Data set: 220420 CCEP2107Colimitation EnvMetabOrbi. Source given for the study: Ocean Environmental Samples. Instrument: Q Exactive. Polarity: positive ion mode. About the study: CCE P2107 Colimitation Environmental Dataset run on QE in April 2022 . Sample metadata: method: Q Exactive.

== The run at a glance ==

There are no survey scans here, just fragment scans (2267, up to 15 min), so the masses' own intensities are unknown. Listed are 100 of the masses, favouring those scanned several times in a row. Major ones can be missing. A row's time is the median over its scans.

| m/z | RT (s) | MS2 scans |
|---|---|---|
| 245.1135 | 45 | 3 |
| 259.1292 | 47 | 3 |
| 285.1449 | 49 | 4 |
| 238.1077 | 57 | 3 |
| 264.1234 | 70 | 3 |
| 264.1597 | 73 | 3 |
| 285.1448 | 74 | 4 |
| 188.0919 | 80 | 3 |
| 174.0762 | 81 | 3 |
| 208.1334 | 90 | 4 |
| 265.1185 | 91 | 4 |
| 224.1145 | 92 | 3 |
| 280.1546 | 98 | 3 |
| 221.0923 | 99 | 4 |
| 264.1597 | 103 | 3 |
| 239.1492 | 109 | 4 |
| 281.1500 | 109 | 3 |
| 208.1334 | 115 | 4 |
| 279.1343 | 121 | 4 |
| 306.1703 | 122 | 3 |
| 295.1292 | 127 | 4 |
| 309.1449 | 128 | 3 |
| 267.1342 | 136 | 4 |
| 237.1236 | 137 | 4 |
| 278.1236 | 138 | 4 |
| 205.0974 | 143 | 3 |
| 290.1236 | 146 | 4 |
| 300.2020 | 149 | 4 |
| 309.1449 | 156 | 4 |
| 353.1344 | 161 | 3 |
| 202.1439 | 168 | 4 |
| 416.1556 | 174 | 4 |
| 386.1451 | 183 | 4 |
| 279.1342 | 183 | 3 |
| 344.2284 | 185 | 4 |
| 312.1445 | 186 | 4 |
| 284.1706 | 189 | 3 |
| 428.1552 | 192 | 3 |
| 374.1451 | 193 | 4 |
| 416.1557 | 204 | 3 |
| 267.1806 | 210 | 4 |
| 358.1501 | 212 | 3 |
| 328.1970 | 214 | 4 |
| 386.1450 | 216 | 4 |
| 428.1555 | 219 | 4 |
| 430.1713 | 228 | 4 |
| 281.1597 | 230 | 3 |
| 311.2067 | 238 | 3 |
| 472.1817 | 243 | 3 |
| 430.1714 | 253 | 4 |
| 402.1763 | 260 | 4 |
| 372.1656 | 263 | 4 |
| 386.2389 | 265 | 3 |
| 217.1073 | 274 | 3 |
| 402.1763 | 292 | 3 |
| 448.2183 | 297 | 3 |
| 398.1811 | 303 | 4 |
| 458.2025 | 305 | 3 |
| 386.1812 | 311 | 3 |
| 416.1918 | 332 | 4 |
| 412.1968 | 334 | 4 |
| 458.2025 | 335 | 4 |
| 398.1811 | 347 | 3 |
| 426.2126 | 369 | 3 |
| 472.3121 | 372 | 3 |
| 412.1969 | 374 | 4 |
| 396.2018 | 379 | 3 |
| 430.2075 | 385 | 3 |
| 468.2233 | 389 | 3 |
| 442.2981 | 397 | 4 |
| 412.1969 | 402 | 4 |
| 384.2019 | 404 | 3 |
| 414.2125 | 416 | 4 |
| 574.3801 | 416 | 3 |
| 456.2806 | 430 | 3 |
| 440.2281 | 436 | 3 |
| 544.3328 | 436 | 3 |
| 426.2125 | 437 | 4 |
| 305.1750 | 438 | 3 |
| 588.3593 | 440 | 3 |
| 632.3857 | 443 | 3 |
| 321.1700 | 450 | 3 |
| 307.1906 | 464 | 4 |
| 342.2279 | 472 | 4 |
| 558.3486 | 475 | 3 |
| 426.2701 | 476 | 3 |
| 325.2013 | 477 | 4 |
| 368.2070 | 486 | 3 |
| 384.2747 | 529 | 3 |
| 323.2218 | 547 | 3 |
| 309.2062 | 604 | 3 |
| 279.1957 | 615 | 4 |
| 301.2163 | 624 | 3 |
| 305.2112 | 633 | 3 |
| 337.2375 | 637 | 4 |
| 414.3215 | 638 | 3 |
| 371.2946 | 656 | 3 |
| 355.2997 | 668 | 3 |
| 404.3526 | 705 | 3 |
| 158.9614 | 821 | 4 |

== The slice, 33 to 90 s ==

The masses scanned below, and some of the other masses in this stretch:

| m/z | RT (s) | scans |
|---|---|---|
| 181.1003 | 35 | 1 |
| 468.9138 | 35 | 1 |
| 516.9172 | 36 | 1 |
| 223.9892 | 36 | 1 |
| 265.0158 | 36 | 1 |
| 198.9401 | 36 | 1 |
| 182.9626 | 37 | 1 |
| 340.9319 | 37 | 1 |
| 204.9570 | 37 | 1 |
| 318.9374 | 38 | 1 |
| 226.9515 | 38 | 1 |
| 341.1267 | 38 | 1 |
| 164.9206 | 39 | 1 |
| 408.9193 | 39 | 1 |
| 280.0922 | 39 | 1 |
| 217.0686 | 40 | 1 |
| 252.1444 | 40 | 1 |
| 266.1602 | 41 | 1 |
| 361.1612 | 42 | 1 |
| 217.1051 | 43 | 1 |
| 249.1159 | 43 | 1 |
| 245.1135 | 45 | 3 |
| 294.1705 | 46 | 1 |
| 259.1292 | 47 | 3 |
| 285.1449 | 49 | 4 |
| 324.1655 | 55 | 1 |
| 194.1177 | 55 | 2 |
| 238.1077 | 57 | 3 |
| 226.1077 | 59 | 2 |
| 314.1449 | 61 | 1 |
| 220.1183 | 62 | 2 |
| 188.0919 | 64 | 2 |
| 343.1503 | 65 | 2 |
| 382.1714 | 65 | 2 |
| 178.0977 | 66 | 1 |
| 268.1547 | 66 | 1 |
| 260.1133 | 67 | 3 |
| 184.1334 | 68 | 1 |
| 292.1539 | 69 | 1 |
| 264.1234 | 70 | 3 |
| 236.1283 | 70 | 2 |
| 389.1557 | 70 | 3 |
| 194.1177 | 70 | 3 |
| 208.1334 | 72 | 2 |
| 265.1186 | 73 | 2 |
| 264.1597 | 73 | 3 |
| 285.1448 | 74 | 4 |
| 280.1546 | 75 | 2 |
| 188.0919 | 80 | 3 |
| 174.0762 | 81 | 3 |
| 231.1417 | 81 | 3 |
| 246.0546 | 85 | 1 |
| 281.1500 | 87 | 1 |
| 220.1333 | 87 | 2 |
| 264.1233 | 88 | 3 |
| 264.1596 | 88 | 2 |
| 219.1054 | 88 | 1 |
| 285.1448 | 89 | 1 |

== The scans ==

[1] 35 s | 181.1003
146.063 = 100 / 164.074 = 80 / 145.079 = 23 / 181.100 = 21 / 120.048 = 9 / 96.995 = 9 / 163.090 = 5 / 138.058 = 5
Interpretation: Likely formula C6H16N2O2S ([M+H]+, ion C6H17N2O2S+).
Peak formulas, by exact mass:
  181.100 = precursor
  164.074 = C6H14NO2S+
  163.090 = C6H15N2OS+
  146.063 = C6H12NOS+
  145.079 = C6H13N2S+
  138.058 = C4H12NO2S+
  120.048 = C4H10NOS+

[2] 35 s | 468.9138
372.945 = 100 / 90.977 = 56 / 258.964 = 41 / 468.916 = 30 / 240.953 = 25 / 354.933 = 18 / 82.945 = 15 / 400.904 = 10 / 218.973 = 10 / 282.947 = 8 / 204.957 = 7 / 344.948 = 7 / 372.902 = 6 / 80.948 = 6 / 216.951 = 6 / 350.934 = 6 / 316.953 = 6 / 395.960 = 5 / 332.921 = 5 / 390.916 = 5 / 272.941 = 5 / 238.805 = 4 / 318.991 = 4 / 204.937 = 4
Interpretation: Likely inorganic or metal-containing ion.

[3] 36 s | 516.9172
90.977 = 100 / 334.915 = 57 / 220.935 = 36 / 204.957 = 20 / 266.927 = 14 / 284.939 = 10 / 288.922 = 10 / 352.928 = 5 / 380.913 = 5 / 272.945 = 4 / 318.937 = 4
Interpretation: Likely inorganic or metal-containing ion.

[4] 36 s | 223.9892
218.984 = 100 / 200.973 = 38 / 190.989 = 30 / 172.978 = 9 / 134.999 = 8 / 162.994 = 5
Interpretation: Likely metal adduct ion.

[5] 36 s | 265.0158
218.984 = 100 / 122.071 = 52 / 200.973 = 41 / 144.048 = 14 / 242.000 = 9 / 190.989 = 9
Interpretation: Likely metal adduct ion.

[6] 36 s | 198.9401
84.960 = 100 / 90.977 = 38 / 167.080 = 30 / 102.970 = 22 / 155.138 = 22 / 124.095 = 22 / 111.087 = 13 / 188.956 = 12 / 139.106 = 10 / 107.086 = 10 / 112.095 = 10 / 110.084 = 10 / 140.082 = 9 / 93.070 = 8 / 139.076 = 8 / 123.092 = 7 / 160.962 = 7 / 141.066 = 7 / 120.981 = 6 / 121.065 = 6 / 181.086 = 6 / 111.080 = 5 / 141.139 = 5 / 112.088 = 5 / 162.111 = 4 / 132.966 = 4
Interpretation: Likely inorganic or metal-containing ion. A better scan would help confirm this.

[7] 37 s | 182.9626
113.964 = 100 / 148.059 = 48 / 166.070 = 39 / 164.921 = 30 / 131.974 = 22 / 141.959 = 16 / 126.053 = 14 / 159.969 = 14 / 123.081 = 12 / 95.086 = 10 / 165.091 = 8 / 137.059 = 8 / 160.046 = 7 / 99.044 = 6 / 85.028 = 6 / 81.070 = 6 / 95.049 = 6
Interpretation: Likely inorganic or metal-containing ion. A better scan would help confirm this.

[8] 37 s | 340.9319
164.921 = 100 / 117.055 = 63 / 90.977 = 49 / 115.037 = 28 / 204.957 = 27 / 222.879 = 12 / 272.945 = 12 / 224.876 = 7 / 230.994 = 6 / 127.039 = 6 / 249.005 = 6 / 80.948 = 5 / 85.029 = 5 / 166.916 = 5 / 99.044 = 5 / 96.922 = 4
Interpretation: Likely inorganic or metal-containing ion. A better scan would help confirm this.

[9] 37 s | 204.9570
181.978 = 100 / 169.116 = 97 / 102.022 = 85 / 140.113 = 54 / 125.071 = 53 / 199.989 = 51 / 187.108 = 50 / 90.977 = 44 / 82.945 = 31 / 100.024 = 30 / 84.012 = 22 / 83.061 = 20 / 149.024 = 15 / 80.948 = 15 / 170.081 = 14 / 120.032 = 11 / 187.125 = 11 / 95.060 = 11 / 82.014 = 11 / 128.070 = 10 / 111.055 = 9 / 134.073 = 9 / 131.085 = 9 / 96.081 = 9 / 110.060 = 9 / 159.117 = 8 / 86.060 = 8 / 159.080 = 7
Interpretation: Likely inorganic or metal-containing ion. A better scan would help confirm this.

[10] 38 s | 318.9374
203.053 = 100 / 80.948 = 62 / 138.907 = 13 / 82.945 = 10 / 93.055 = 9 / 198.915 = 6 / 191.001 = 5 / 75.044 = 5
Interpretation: Likely inorganic or metal-containing ion.

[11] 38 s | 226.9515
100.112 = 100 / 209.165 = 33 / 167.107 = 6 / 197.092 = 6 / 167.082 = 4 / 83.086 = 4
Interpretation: Likely salt cluster ion. A better scan would help confirm this.

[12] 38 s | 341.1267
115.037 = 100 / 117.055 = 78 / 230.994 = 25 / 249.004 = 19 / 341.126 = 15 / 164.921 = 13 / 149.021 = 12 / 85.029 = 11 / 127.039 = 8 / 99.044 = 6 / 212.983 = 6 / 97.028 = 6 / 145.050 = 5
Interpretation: Low-mass fragments fit 127.039 C6H7O3+, 117.055 C5H9O3+, 99.044 C5H7O2+, 97.028 C5H5O2+, 85.029 C4H5O2+.

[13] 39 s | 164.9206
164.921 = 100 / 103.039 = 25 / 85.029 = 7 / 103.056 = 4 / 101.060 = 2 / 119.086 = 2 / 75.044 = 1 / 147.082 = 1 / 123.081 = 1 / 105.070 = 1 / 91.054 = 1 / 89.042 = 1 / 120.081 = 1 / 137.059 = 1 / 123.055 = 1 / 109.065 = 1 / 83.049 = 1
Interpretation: No confident match or formula.

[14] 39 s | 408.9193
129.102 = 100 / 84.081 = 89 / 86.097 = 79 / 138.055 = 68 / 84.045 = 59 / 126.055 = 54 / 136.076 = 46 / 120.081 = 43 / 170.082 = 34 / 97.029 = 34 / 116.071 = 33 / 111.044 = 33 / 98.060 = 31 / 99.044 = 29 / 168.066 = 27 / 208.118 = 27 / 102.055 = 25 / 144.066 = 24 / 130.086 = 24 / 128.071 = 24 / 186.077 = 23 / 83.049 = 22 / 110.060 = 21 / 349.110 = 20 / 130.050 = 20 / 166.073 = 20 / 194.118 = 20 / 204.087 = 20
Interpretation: Likely inorganic or metal-containing ion. A better scan would help confirm this.

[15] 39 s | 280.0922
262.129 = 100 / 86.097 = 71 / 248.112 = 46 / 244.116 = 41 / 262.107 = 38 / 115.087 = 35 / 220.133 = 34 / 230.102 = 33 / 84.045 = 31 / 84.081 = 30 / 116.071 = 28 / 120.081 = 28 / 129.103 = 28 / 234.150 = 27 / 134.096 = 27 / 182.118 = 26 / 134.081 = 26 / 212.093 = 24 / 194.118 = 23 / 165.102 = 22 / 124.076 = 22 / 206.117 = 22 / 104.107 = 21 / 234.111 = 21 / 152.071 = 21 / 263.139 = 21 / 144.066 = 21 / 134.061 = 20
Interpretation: The ion is C8H20NNaO6P+. A better scan would help confirm this.

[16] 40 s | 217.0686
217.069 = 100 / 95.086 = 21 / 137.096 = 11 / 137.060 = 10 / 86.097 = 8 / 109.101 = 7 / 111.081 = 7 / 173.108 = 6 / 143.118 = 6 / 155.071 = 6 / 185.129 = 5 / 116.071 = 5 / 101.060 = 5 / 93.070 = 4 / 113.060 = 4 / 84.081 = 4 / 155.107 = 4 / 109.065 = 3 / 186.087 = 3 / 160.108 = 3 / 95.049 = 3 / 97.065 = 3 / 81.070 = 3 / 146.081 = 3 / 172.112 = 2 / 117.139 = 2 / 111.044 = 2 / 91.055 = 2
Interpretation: Low-mass fragments fit 101.060 C5H9O2+, 93.070 C7H9+, 91.055 C7H7+.

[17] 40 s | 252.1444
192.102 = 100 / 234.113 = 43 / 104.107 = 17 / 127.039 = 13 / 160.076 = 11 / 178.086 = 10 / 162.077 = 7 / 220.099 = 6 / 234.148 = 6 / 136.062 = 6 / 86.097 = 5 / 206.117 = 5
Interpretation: Tentative composition C10H22NO6+. A better scan would help confirm this.

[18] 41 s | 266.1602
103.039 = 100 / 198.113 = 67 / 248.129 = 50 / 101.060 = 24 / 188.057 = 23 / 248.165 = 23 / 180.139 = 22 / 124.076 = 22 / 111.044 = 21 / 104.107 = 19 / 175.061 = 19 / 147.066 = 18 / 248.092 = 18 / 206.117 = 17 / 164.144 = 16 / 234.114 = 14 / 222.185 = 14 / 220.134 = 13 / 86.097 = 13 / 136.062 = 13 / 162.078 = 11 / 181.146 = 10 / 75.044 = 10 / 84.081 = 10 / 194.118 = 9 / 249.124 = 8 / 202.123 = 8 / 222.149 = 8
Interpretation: Tentative composition C11H24NO6+. This spectrum alone may not be enough to confirm it.
Peak formulas, by exact mass:
  198.113 = C10H16NO3+
  194.118 = C11H16NO2+
  147.066 = C6H11O4+
  111.044 = C6H7O2+
  103.039 = C4H7O3+
  101.060 = C5H9O2+
  75.044 = C3H7O2+

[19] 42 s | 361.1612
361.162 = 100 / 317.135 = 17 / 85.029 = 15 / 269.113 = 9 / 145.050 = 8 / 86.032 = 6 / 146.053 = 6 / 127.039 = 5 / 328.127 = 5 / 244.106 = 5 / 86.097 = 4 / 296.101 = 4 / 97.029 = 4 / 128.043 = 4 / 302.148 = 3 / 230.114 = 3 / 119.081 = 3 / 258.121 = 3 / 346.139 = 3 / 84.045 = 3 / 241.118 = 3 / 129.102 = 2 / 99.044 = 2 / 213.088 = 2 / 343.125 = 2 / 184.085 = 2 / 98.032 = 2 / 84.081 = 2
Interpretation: Likely formula C15H24N2O8 ([M+H]+, ion C15H25N2O8+). Likely class: Carboxylic acids and derivatives. A better scan would help confirm this.
Peak formulas, by exact mass:
  361.162 = precursor
  328.127 = C14H20N2O7+•
  317.135 = C13H21N2O7+
  302.148 = C13H22N2O6+•
  296.101 = C13H16N2O6+•
  269.113 = C12H17N2O5+
  258.121 = C11H18N2O5+•
  244.106 = C10H16N2O5+•
  241.118 = C11H17N2O4+
  213.088 = C9H13N2O4+
  184.085 = C8H12N2O3+•
  145.050 = C6H9O4+
  129.102 = C6H13N2O+
  127.039 = C6H7O3+
  119.081 = C4H11N2O2+
  99.044 = C5H7O2+
  97.029 = C5H5O2+
  86.097 = C5H12N+
  85.029 = C4H5O2+
  84.081 = C5H10N+
  84.045 = C4H6NO+

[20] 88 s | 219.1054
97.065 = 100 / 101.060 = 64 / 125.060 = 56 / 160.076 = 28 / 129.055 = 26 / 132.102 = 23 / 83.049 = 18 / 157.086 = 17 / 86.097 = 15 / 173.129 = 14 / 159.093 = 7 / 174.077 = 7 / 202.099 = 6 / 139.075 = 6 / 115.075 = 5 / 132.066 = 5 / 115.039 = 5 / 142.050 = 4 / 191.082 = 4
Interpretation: Low-mass fragments fit 173.129 C8H17N2O2+, 157.086 C8H13O3+, 129.055 C6H9O3+, 115.075 C6H11O2+, 101.060 C5H9O2+, 97.065 C6H9O+, 83.049 C5H7O+.

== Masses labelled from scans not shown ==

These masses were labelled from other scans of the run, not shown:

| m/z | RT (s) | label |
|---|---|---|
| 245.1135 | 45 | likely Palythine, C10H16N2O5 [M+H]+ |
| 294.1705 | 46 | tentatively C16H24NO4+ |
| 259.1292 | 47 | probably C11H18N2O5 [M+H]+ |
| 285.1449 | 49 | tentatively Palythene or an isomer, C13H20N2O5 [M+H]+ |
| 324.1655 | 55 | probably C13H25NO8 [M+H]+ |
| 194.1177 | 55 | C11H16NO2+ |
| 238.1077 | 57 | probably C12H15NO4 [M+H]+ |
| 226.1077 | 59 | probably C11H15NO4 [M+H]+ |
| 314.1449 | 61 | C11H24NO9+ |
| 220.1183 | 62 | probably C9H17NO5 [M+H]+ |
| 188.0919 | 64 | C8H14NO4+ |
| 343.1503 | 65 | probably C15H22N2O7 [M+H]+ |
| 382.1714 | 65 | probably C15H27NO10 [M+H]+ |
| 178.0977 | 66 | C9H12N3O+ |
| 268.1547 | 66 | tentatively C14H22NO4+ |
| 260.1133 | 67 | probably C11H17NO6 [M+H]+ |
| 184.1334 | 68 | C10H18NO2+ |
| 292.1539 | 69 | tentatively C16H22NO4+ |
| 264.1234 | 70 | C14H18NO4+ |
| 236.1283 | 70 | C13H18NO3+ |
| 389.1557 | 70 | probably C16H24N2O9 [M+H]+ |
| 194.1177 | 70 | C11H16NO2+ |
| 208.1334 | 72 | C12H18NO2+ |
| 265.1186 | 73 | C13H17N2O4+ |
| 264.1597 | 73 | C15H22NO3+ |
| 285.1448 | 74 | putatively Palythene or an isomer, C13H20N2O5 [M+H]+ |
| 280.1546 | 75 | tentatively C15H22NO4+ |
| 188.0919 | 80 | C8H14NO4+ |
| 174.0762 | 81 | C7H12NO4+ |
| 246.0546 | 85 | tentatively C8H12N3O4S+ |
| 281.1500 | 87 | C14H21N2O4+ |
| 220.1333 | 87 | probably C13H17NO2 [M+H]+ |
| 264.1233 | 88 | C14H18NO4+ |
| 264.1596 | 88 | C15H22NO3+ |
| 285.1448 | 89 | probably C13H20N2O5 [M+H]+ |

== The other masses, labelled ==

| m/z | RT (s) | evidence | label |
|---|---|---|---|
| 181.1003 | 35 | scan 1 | probably C6H16N2O2S [M+H]+ |
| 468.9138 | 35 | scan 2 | probably an inorganic or metal-containing ion |
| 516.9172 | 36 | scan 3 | probably an inorganic or metal-containing ion |
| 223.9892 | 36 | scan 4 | probably a metal adduct ion |
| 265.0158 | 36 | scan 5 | probably a metal adduct ion |
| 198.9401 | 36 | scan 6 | probably an inorganic or metal-containing ion |
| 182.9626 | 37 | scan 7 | probably an inorganic or metal-containing ion |
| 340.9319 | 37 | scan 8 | probably an inorganic or metal-containing ion |
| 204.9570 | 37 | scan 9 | probably an inorganic or metal-containing ion |
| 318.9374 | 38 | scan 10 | probably an inorganic or metal-containing ion |
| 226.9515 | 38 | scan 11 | probably a salt cluster ion |
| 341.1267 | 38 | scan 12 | no label |
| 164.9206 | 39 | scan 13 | no label |
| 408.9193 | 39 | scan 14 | probably an inorganic or metal-containing ion |
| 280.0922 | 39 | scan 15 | probably C8H20NNaO6P+ |
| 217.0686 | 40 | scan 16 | no label |
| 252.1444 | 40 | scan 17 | tentatively C10H22NO6+ |
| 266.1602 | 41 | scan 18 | tentatively C11H24NO6+ |
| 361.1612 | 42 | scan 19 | probably C15H24N2O8 [M+H]+ |
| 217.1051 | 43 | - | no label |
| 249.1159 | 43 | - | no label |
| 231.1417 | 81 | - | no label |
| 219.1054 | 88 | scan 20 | no label |